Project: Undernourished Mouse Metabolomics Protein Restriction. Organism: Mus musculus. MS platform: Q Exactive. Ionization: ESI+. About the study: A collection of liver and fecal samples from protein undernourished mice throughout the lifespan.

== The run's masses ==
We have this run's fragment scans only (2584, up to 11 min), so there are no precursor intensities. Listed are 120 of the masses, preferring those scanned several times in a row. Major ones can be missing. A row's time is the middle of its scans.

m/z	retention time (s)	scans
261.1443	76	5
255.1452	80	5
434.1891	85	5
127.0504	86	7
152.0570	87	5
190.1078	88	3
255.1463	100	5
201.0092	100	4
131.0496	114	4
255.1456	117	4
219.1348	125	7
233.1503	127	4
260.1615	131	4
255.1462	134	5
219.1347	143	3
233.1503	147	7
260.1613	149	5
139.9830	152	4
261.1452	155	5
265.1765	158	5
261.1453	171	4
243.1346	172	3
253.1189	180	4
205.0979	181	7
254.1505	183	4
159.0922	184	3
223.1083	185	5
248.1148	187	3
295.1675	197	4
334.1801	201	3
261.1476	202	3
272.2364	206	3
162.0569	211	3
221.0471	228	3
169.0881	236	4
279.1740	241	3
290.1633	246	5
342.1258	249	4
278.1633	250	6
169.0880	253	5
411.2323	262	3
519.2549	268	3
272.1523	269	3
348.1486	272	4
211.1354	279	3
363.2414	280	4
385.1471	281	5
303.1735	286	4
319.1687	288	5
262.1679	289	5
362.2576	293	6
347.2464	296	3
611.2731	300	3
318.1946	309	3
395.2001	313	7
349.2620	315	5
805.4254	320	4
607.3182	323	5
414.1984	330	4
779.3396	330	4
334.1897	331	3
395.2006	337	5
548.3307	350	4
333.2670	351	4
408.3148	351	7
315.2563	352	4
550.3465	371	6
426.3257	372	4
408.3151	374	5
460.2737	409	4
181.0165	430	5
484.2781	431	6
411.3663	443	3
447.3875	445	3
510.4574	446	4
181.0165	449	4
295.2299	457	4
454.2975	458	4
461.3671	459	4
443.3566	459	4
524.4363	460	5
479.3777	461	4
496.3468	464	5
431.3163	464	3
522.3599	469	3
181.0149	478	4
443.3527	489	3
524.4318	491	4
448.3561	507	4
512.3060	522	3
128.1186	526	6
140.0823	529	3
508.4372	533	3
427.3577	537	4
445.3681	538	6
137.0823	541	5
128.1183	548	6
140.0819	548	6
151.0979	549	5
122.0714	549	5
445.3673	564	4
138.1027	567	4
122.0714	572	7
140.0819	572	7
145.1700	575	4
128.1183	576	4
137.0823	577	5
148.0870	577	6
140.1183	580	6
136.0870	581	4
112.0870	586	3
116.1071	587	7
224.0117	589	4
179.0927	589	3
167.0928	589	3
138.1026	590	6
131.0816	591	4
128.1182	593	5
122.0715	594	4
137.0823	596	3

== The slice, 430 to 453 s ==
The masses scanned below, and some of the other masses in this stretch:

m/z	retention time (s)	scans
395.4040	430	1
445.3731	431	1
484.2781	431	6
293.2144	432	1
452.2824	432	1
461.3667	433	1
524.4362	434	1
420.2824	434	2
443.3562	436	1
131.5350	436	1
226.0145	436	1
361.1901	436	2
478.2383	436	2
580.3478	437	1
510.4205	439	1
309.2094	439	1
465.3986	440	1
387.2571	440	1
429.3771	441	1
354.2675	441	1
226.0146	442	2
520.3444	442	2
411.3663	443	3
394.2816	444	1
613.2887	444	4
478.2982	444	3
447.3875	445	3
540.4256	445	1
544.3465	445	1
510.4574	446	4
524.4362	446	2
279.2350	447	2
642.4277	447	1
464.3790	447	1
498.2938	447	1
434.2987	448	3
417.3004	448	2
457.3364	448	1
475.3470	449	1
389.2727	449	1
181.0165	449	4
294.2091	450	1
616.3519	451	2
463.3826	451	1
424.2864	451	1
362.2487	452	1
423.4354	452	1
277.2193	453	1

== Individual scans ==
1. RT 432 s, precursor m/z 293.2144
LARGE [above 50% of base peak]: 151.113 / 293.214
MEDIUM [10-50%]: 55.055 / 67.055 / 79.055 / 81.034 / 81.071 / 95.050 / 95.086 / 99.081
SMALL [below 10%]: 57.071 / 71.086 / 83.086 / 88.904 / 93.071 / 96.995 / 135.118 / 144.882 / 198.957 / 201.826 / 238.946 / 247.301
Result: Ion formula C18H29O3+; adduct and structure open. This scan alone may not settle the call. Estimated probability 0.94.
Assigned peaks:
55.055 C4H7+
57.071 C4H9+
67.055 C5H7+
71.086 C5H11+
79.055 C6H7+
81.034 C5H5O+
81.071 C6H9+
83.086 C6H11+
93.071 C7H9+
95.050 C6H7O+
95.086 C7H11+
99.081 C6H11O+
135.118 C10H15+
151.113 C10H15O+
293.214 C18H29O3+ precursor
Chance of each structure for C18H28O3 [M+H]+:
12,13(S)-EOTrE, CCC=CCC1OC1=CC=CCCCCCCCC(=O)O 0.06
colnelenic acid, CCC=CCC=CC=COC=CCCCCCCC(=O)O 0.03
8-[5-[(E)-hex-1-enyl]furan-2-yl]octanoic acid, CCCCC=Cc1ccc(CCCCCCCC(=O)O)o1 0.03
something else 0.88

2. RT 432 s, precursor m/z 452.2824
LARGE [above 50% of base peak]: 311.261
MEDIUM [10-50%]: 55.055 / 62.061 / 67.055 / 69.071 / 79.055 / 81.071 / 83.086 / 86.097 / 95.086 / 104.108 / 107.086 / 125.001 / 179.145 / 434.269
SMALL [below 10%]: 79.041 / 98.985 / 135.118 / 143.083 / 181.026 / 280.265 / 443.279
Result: A weak lead: LPE 16:1, C21H42NO7P, [M+H]+. Estimated probability 0.53.
Assigned peaks:
55.055 C4H7+
62.061 C2H8NO+
67.055 C5H7+
69.071 C5H9+
79.055 C6H7+
81.071 C6H9+
83.086 C6H11+
86.097 C5H12N+
95.086 C7H11+
98.985 H4O4P+
104.108 C5H14NO+
107.086 C8H11+
125.001 C2H6O4P+
135.118 C10H15+
179.145 C12H19O+
181.026 C5H10O5P+
280.265 C18H34NO+
311.261 C19H35O3+
434.269 C21H41NO6P+ (H2O lost)

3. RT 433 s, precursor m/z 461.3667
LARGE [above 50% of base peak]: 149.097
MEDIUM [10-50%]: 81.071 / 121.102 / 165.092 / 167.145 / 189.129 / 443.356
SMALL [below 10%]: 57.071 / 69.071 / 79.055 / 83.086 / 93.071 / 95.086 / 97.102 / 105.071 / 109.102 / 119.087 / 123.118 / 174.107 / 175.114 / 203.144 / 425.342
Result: Ion formula probably C29H49O4+. This scan alone may not settle the call. Estimated probability 0.84.
Assigned peaks:
57.071 C4H9+
69.071 C5H9+
79.055 C6H7+
81.071 C6H9+
83.086 C6H11+
93.071 C7H9+
95.086 C7H11+
97.102 C7H13+
105.071 C8H9+
109.102 C8H13+
119.087 C9H11+
121.102 C9H13+
123.118 C9H15+
149.097 C10H13O+
165.092 C10H13O2+
167.145 C11H19O+
189.129 C13H17O+
203.144 C14H19O+
425.342 C29H45O2+ (2 H2O lost)
443.356 C29H47O3+ (H2O lost)
Chance of each structure for C29H48O4 [M+H]+:
13'-carboxy-alpha-tocopherol, Cc1c(C)c2c(c(C)c1O)CCC(C)(CCCC(C)CCCC(C)CCCC(C)C(=O)O)O2 0.21
something else 0.79

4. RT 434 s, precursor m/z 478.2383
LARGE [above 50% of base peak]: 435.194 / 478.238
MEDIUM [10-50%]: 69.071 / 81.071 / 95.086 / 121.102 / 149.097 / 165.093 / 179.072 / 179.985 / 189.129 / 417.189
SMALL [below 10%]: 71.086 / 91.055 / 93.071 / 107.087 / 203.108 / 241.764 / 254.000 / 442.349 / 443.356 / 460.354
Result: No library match. Formula: undetermined. Fragments with one fitting formula: 121.102 C9H13+, 107.087 C8H11+, 95.086 C7H11+, 93.071 C7H9+, 81.071 C6H9+, 71.086 C5H11+, 69.071 C5H9+.

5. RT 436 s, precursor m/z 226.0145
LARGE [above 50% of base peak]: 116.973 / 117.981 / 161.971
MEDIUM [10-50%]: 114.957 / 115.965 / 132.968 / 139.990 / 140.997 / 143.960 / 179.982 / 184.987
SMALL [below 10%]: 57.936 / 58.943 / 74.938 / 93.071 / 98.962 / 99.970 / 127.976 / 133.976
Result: Likely inorganic or metal-containing ion. Estimated probability 0.80.

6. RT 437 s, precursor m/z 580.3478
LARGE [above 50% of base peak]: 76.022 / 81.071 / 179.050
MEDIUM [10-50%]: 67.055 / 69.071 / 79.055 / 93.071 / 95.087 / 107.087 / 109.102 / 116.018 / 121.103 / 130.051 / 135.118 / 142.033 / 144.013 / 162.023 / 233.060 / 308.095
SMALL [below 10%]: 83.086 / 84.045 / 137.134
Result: Likely formula C30H49N3O6S ([M+H]+, ion C30H50N3O6S+). Estimated probability 0.81. Class: Carboxylic acids and derivatives. This scan alone may not settle the call.
Assigned peaks:
67.055 C5H7+
69.071 C5H9+
76.022 C2H6NS+
79.055 C6H7+
81.071 C6H9+
83.086 C6H11+
84.045 C4H6NO+
93.071 C7H9+
95.087 C7H11+
107.087 C8H11+
109.102 C8H13+
116.018 C4H6NOS+
121.103 C9H13+
130.051 C5H8NO3+
135.118 C10H15+
137.134 C10H17+
144.013 C5H6NO2S+
162.023 C5H8NO3S+
Chance of each structure for C30H49N3O6S [M+H]+:
CC(C)=CCCC(C)=CCCC(C)=CCCC(C)=CCSCC(NC(=O)CCC(N)C(=O)O)C(=O)NCC(=O)O 0.34
CC(C)=CCCC(C)=CCCC(C)=CCCC(C)=CCNC(CCC(=O)NC(CS)C(=O)NCC(=O)O)C(=O)O 0.10
something else 0.56

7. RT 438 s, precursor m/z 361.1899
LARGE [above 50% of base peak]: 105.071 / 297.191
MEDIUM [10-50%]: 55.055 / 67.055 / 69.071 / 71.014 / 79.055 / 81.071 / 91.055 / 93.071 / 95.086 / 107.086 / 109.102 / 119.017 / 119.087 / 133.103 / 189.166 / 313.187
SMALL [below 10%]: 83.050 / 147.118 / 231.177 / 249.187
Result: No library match. Ranked ion formulas (unconfirmed): C17H29O8+, score 0.12. Mass differences fit CH4S to 313.187. Fragments with one fitting formula: 109.102 C8H13+, 107.086 C8H11+, 95.086 C7H11+, 93.071 C7H9+, 81.071 C6H9+, 79.055 C6H7+, 71.014 C3H3O2+, 69.071 C5H9+, 67.055 C5H7+, 55.055 C4H7+.

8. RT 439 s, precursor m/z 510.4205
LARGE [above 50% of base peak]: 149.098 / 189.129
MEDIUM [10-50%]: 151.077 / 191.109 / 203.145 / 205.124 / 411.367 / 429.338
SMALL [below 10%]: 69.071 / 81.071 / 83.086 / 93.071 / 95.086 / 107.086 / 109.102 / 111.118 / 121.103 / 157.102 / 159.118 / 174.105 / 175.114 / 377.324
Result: Ion formula probably C30H56NO5+. This scan alone may not settle the call. Estimated probability 0.71.
Assigned peaks:
69.071 C5H9+
81.071 C6H9+
83.086 C6H11+
93.071 C7H9+
95.086 C7H11+
107.086 C8H11+
109.102 C8H13+
111.118 C8H15+
121.103 C9H13+
149.098 C10H13O+
151.077 C9H11O2+
157.102 C12H13+
159.118 C12H15+
175.114 C12H15O+
189.129 C13H17O+
191.109 C12H15O2+
203.145 C14H19O+
205.124 C13H17O2+
411.367 C29H47O+
429.338 C28H45O3+

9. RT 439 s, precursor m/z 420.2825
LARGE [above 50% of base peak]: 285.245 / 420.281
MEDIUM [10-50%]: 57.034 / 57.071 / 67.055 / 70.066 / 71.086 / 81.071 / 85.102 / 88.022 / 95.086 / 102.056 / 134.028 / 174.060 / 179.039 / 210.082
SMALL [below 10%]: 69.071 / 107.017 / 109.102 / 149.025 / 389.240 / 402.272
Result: Likely formula C21H41NO5S ([M+H]+, ion C21H42NO5S+). Estimated probability 0.89. Class: Carboxylic acids and derivatives.
Assigned peaks:
57.034 C3H5O+
57.071 C4H9+
67.055 C5H7+
69.071 C5H9+
70.066 C4H8N+
71.086 C5H11+
81.071 C6H9+
85.102 C6H13+
88.022 C3H6NS+
95.086 C7H11+
102.056 C4H8NO2+
107.017 C3H7O2S+
109.102 C8H13+
134.028 C4H8NO2S+
174.060 C7H12NO2S+
179.039 C6H11O4S+
210.082 C7H16NO4S+
285.245 C17H33O3+
389.240 C20H37O5S+ (CH5N lost)
402.272 C21H40NO4S+ (H2O lost)
420.281 C21H42NO5S+ precursor
Chance of each structure for C21H41NO5S [M+H]+:
CCCCCCCCCCCCCC(=O)OCC(O)CSCC(NC)C(=O)O (in silico) 0.12
something else 0.88

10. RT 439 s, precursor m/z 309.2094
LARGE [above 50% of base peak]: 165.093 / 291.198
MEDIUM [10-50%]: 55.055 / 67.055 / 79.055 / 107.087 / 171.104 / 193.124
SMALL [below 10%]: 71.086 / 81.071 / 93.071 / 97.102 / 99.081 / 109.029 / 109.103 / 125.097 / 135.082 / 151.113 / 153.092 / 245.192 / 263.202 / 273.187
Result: Likely formula C18H28O4 ([M+H]+, ion C18H29O4+). This scan alone may not settle the call. Estimated probability 0.79.
Assigned peaks:
55.055 C4H7+
67.055 C5H7+
71.086 C5H11+
79.055 C6H7+
81.071 C6H9+
93.071 C7H9+
97.102 C7H13+
99.081 C6H11O+
107.087 C8H11+
109.029 C6H5O2+
109.103 C8H13+
125.097 C8H13O+
135.082 C9H11O+
151.113 C10H15O+
153.092 C9H13O2+
165.093 C10H13O2+
171.104 C9H15O3+
193.124 C12H17O2+
245.192 C17H25O+ (CH2O2 + H2O lost)
263.202 C17H27O2+ (CH2O2 lost)
273.187 C18H25O2+ (2 H2O lost)
291.198 C18H27O3+ (H2O lost)

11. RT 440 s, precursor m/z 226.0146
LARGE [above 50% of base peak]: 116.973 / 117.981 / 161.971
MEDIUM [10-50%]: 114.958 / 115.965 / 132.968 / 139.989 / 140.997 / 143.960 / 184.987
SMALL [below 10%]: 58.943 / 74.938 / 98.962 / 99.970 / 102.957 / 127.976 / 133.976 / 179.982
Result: Likely inorganic or metal-containing ion. Estimated probability 0.80.

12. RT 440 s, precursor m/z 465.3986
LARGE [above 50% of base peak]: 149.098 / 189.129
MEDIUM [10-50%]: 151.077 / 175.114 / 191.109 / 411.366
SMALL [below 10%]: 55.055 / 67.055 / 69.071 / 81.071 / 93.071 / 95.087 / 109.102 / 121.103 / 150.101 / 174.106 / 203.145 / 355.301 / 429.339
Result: Likely formula C29H52O4 ([M+H]+, ion C29H53O4+). Estimated probability 0.75.
Assigned peaks:
69.071 C5H9+
81.071 C6H9+
95.087 C7H11+
121.103 C9H13+
149.098 C10H13O+
151.077 C9H11O2+
175.114 C12H15O+
189.129 C13H17O+
191.109 C12H15O2+
203.145 C14H19O+
411.366 C29H47O+ (3 H2O lost)

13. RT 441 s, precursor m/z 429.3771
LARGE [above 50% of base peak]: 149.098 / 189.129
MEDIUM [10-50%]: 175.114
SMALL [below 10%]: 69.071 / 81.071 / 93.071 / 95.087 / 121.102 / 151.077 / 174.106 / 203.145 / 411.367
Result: Ion formula C29H49O2+; adduct and structure open. Estimated probability 0.93. Class: Prenol lipids. This scan alone may not settle the call.
Assigned peaks:
69.071 C5H9+
93.071 C7H9+
95.087 C7H11+
121.102 C9H13+
149.098 C10H13O+
175.114 C12H15O+
189.129 C13H17O+
203.145 C14H19O+
411.367 C29H47O+ (H2O lost)
Chance of each structure for C29H48O2 [M+H]+:
CC(C)=CCCC(C)CCCC(C)CCCC1(C)CCc2c(C)c(O)c(C)c(C)c2O1 0.08
Cc1cc(C)c2c(c1C)OC(C)(CCCC(C)CCCC(C)CCCC1(C)CO1)CC2 (in silico) 0.05
Cc1cc(C)c2c(c1C)OC(C)(CCCC(C)CCCC(C)CCCC(C)C=O)CC2 (in silico) 0.03
something else 0.84

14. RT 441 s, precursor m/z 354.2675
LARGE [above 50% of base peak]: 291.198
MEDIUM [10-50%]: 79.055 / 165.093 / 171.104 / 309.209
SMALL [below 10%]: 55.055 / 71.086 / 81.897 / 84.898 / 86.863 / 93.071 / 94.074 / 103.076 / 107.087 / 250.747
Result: Likely formula C20H32O4 ([M+NH4]+, ion C20H36NO4+). Estimated probability 0.90. Class: Fatty Acyls.
Assigned peaks:
55.055 C4H7+
71.086 C5H11+
79.055 C6H7+
93.071 C7H9+
103.076 C5H11O2+
107.087 C8H11+
165.093 C10H13O2+
171.104 C9H15O3+
291.198 C18H27O3+
309.209 C18H29O4+ (C2H7N lost)
Chance of each structure for C20H32O4 [M+NH4]+:
CCCCCc1ccc(C(=O)CCCCCCCC(=O)OCC)o1 (in silico) 0.18
something else 0.82

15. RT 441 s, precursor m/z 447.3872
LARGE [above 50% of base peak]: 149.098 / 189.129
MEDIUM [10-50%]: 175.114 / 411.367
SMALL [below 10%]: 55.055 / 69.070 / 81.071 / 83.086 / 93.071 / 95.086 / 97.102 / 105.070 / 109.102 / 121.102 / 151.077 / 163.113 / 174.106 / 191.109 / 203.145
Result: Likely formula C29H50O3 ([M+H]+, ion C29H51O3+). Estimated probability 0.84. Class: Prenol lipids.
Assigned peaks:
69.070 C5H9+
81.071 C6H9+
93.071 C7H9+
95.086 C7H11+
149.098 C10H13O+
175.114 C12H15O+
189.129 C13H17O+
191.109 C12H15O2+
203.145 C14H19O+
411.367 C29H47O+ (2 H2O lost)

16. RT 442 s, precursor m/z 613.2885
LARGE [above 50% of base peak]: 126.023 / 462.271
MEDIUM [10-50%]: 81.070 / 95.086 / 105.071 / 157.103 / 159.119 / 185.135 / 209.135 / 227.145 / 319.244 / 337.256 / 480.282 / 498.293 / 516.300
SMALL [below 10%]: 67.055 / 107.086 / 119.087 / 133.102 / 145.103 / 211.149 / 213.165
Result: [M+NH4]+ of C26H45NO10S2; a weak lead is 3-Sulfocholyltaurine, CC(CCC(=O)NCCS(=O)(=O)O)C1CCC2C3C(O)CC4CC(OS(=O)(=O)O)CCC4(C)C3CC(O)C12C or something close to it. Estimated probability 0.52. Class: Steroids and steroid derivatives.
Assigned peaks:
67.055 C5H7+
81.070 C6H9+
95.086 C7H11+
105.071 C8H9+
107.086 C8H11+
119.087 C9H11+
126.023 C2H8NO3S+
133.102 C10H13+
145.103 C11H13+
157.103 C12H13+
211.149 C16H19+
498.293 C23H48NO6S2+
516.300 C26H46NO7S+ (H3NO3S lost)
Chance of each structure for C26H45NO10S2 [M+NH4]+:
3-Sulfocholyltaurine, CC(CCC(=O)NCCS(=O)(=O)O)C1CCC2C3C(O)CC4CC(OS(=O)(=O)O)CCC4(C)C3CC(O)C12C 0.26
CC(CCC(=O)NCCS(=O)(=O)O)C1CCC2C3C(OS(=O)(=O)O)CC4CC(O)CCC4(C)C3CC(O)C12C 0.16
something else 0.58

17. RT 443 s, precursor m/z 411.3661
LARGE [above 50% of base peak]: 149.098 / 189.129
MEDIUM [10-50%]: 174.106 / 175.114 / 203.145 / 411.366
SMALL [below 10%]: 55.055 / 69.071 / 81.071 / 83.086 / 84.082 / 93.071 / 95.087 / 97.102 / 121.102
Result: Comes out with scan 15, and the two masses fit one molecule, C29H50O3, as [M+H]+ there and [M+H-2H2O]+ here. From this scan alone: [M+H]+ of C29H46O; a weak lead is CC(C)=CCCC(C)CCCC(C)=CCCC1(C)CCc2cc(C)c(C)c(C)c2O1 or something close to it. Estimated probability 0.51. Class: Prenol lipids.
Assigned peaks:
55.055 C4H7+
69.071 C5H9+
81.071 C6H9+
83.086 C6H11+
93.071 C7H9+
95.087 C7H11+
121.102 C9H13+
149.098 C10H13O+
175.114 C12H15O+
189.129 C13H17O+
203.145 C14H19O+
411.366 C29H47O+ precursor
Chance of each structure:
CC(C)=CCCC(C)CCCC(C)=CCCC1(C)CCc2cc(C)c(C)c(C)c2O1 as [M+H]+ 0.09
CC(C)=CCCC(C)CCCC(C)CCCC1(C)CCc2c(C)c(O)c(C)c(C)c2O1 as [M+H-H2O]+ 0.06
CC(C)=CCCC(C)CCCC(C)=CCCC1(C)CCc2c(C)cc(C)c(C)c2O1 as [M+H]+ (in silico) 0.03
something else 0.82

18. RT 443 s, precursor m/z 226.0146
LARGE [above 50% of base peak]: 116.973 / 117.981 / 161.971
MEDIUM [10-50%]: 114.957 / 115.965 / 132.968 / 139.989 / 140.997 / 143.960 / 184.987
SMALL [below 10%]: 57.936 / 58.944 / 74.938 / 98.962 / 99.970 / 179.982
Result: Likely inorganic or metal-containing ion. Estimated probability 0.80.

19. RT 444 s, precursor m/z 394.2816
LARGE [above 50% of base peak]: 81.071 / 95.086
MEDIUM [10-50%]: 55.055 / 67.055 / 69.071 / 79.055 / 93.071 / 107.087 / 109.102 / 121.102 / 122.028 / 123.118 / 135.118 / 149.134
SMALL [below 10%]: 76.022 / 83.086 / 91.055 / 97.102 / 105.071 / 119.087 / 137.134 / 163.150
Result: [M+H]+ of C23H39NO2S; best candidate, uncertain: S-geranylgeranyl-cysteine, CC(C)=CCCC(C)=CCCC(C)=CCCC(C)=CCSCC(N)C(=O)O. Estimated probability 0.59. Class: Prenol lipids.
Assigned peaks:
55.055 C4H7+
67.055 C5H7+
69.071 C5H9+
76.022 C2H6NS+
79.055 C6H7+
81.071 C6H9+
83.086 C6H11+
91.055 C7H7+
93.071 C7H9+
95.086 C7H11+
97.102 C7H13+
105.071 C8H9+
107.087 C8H11+
109.102 C8H13+
119.087 C9H11+
121.102 C9H13+
122.028 C3H8NO2S+
123.118 C9H15+
135.118 C10H15+
137.134 C10H17+
149.134 C11H17+
163.150 C12H19+
Chance of each structure for C23H39NO2S [M+H]+:
S-geranylgeranyl-cysteine, CC(C)=CCCC(C)=CCCC(C)=CCCC(C)=CCSCC(N)C(=O)O 0.59
CC(C)=CCCC(C)=CCC(C=C(C)CCC=C(C)C)SCC(N)C(=O)O 0.06
CC(C)=CCCC(C)=CCCC(C)=CCCC(C)=CCNC(CS)C(=O)O 0.05
CC(C)=CCCC(C)=CCCC(C)=CCCC(C)=CCOC(=O)C(N)CS 0.03
something else 0.27

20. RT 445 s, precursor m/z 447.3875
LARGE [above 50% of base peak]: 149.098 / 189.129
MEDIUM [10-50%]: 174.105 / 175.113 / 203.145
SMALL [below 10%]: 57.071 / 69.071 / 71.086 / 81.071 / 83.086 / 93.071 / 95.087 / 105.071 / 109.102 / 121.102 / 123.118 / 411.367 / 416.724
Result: Likely formula C29H50O3 ([M+H]+, ion C29H51O3+). Estimated probability 0.85. Class: Prenol lipids.
Assigned peaks:
57.071 C4H9+
69.071 C5H9+
71.086 C5H11+
81.071 C6H9+
93.071 C7H9+
95.087 C7H11+
105.071 C8H9+
109.102 C8H13+
121.102 C9H13+
149.098 C10H13O+
175.113 C12H15O+
189.129 C13H17O+
203.145 C14H19O+
411.367 C29H47O+ (2 H2O lost)

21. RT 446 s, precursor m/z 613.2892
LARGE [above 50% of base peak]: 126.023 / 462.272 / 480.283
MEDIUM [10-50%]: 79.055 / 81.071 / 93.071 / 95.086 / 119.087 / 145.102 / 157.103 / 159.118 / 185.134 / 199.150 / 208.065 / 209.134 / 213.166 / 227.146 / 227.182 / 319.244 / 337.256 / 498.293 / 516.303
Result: [M+NH4]+ of C26H45NO10S2; a weak lead is 3-Sulfocholyltaurine, CC(CCC(=O)NCCS(=O)(=O)O)C1CCC2C3C(O)CC4CC(OS(=O)(=O)O)CCC4(C)C3CC(O)C12C or something close to it. Estimated probability 0.52. Class: Steroids and steroid derivatives.
Assigned peaks:
79.055 C6H7+
81.071 C6H9+
93.071 C7H9+
95.086 C7H11+
119.087 C9H11+
126.023 C2H8NO3S+
145.102 C11H13+
159.118 C12H15+
208.065 C7H14NO4S+
498.293 C23H48NO6S2+
516.303 C26H46NO7S+ (H3NO3S lost)
Chance of each structure for C26H45NO10S2 [M+NH4]+:
3-Sulfocholyltaurine, CC(CCC(=O)NCCS(=O)(=O)O)C1CCC2C3C(O)CC4CC(OS(=O)(=O)O)CCC4(C)C3CC(O)C12C 0.26
CC(CCC(=O)NCCS(=O)(=O)O)C1CCC2C3C(OS(=O)(=O)O)CC4CC(O)CCC4(C)C3CC(O)C12C 0.16
something else 0.58

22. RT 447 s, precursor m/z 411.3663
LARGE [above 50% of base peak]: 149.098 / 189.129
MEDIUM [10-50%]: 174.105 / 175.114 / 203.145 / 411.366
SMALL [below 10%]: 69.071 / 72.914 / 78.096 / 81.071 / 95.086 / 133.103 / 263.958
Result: Comes out with scan 15, and together they fit one molecule, C29H50O3, as [M+H]+ there and [M+H-2H2O]+ here. Without that clue: [M+H]+ of C29H46O; a weak lead is CC(C)=CCCC(C)CCCC(C)=CCCC1(C)CCc2cc(C)c(C)c(C)c2O1 or something close to it. Estimated probability 0.51. Class: Prenol lipids.
Assigned peaks:
69.071 C5H9+
81.071 C6H9+
95.086 C7H11+
133.103 C10H13+
149.098 C10H13O+
175.114 C12H15O+
189.129 C13H17O+
203.145 C14H19O+
411.366 C29H47O+ precursor
Chance of each structure:
CC(C)=CCCC(C)CCCC(C)=CCCC1(C)CCc2cc(C)c(C)c(C)c2O1 as [M+H]+ 0.09
CC(C)=CCCC(C)CCCC(C)CCCC1(C)CCc2c(C)c(O)c(C)c(C)c2O1 as [M+H-H2O]+ 0.06
CC(C)=CCCC(C)CCCC(C)=CCCC1(C)CCc2c(C)cc(C)c(C)c2O1 as [M+H]+ (in silico) 0.03
something else 0.82

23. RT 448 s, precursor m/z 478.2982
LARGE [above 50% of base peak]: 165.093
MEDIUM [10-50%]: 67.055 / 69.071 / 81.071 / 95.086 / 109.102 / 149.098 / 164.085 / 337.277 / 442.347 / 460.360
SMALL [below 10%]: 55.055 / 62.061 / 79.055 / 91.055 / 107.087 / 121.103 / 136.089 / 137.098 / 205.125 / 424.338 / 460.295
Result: Likely the lipid LPE 18:2 (C23H44NO7P, [M+H]+). This scan alone may not settle the call. Estimated probability 0.78.
Assigned peaks:
55.055 C4H7+
62.061 C2H8NO+
67.055 C5H7+
69.071 C5H9+
79.055 C6H7+
81.071 C6H9+
91.055 C7H7+
95.086 C7H11+
107.087 C8H11+
109.102 C8H13+
121.103 C9H13+
137.098 C9H13O+
149.098 C10H13O+
165.093 C10H13O2+
205.125 C13H17O2+
337.277 C21H37O3+

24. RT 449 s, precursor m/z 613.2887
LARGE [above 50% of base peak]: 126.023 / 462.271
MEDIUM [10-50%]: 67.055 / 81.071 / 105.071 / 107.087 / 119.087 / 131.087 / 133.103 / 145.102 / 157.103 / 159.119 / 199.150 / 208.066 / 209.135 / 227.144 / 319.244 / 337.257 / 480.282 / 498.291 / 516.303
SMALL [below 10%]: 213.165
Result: [M+NH4]+ of C26H45NO10S2; a weak lead is 3-Sulfocholyltaurine, CC(CCC(=O)NCCS(=O)(=O)O)C1CCC2C3C(O)CC4CC(OS(=O)(=O)O)CCC4(C)C3CC(O)C12C or something close to it. Estimated probability 0.52. Class: Steroids and steroid derivatives.
Assigned peaks:
67.055 C5H7+
81.071 C6H9+
105.071 C8H9+
107.087 C8H11+
119.087 C9H11+
126.023 C2H8NO3S+
131.087 C10H11+
133.103 C10H13+
145.102 C11H13+
208.066 C7H14NO4S+
498.291 C23H48NO6S2+
516.303 C26H46NO7S+ (H3NO3S lost)
Chance of each structure for C26H45NO10S2 [M+NH4]+:
3-Sulfocholyltaurine, CC(CCC(=O)NCCS(=O)(=O)O)C1CCC2C3C(O)CC4CC(OS(=O)(=O)O)CCC4(C)C3CC(O)C12C 0.26
CC(CCC(=O)NCCS(=O)(=O)O)C1CCC2C3C(OS(=O)(=O)O)CC4CC(O)CCC4(C)C3CC(O)C12C 0.16
something else 0.58

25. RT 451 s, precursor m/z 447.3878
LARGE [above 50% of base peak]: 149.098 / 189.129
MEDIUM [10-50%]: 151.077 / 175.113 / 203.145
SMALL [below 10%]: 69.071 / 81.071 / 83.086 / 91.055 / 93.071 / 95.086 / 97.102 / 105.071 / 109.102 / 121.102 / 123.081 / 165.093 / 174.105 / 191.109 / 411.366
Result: Ion formula probably C29H51O3+. This spectrum alone may not be enough to confirm it. Estimated probability 0.60.
Assigned peaks:
69.071 C5H9+
81.071 C6H9+
83.086 C6H11+
93.071 C7H9+
95.086 C7H11+
105.071 C8H9+
109.102 C8H13+
121.102 C9H13+
123.081 C8H11O+
149.098 C10H13O+
151.077 C9H11O2+
165.093 C10H13O2+
175.113 C12H15O+
189.129 C13H17O+
191.109 C12H15O2+
203.145 C14H19O+
411.366 C29H47O+ (2 H2O lost)
Chance of each structure for C29H50O3 [M+H]+:
CC1=C(C)C(=O)C2(CCC(C)CCCC(C)CCCC(C)CCCC(C)C)OC2(C)C1=O 0.09
CC1=C(C)C2=C(CCC(C)(CCCC(C)CCCC(C)CCCC(C)C)O2)C(C)(O)C1=O 0.06
CC1=C(C)C(C)(O)C(=O)C2=C1OC(C)(CCCC(C)CCCC(C)CCCC(C)C)CC2 0.04
something else 0.81

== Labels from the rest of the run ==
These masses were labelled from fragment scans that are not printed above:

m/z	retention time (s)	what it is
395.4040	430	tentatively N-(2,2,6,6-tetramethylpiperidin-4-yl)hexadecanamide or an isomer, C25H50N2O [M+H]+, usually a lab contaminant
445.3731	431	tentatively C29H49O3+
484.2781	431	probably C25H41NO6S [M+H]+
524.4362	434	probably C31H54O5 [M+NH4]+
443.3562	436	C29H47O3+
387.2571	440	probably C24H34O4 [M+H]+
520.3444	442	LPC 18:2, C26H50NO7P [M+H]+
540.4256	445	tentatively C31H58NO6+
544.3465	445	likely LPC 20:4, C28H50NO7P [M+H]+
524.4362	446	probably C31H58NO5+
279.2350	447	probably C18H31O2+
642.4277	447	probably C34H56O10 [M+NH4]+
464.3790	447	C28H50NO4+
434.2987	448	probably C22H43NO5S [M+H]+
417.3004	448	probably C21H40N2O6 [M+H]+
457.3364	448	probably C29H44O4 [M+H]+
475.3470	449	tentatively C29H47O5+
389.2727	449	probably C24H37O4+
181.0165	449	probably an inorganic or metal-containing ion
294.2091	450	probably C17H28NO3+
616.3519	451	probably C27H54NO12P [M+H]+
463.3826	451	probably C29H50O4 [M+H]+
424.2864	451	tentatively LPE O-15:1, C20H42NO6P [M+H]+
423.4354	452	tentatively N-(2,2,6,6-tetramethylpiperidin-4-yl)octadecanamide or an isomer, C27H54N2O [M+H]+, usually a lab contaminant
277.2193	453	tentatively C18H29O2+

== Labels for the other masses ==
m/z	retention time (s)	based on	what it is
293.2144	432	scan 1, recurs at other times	probably C18H29O3+ (perhaps background, or a peak's tail)
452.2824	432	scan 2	tentatively LPE 16:1, C21H42NO7P [M+H]+
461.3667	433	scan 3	tentatively C29H49O4+
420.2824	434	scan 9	probably C21H41NO5S [M+H]+
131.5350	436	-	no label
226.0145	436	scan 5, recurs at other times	probably an inorganic or metal-containing ion (perhaps background, or a peak's tail)
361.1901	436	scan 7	no label
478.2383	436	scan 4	no label
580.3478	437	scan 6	probably C30H49N3O6S [M+H]+
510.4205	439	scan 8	tentatively C30H56NO5+
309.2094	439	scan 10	probably C18H28O4 [M+H]+
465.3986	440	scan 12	probably C29H52O4 [M+H]+
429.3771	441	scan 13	probably C29H49O2+
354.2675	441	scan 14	probably C20H32O4 [M+NH4]+
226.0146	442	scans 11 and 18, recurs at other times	probably an inorganic or metal-containing ion (perhaps background, or a peak's tail)
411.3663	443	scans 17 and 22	tentatively CC(C)=CCCC(C)CCCC(C)=CCCC1(C)CCc2cc(C)c(C)c(C)c2O1 or an isomer, C29H46O [M+H]+
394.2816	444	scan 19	tentatively S-geranylgeranyl-cysteine, C23H39NO2S [M+H]+
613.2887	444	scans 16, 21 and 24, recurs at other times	tentatively 3-Sulfocholyltaurine or an isomer, C26H45NO10S2 [M+NH4]+ (perhaps background, or a peak's tail)
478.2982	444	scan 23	likely LPE 18:2, C23H44NO7P [M+H]+
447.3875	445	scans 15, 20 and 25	probably C29H50O3 [M+H]+
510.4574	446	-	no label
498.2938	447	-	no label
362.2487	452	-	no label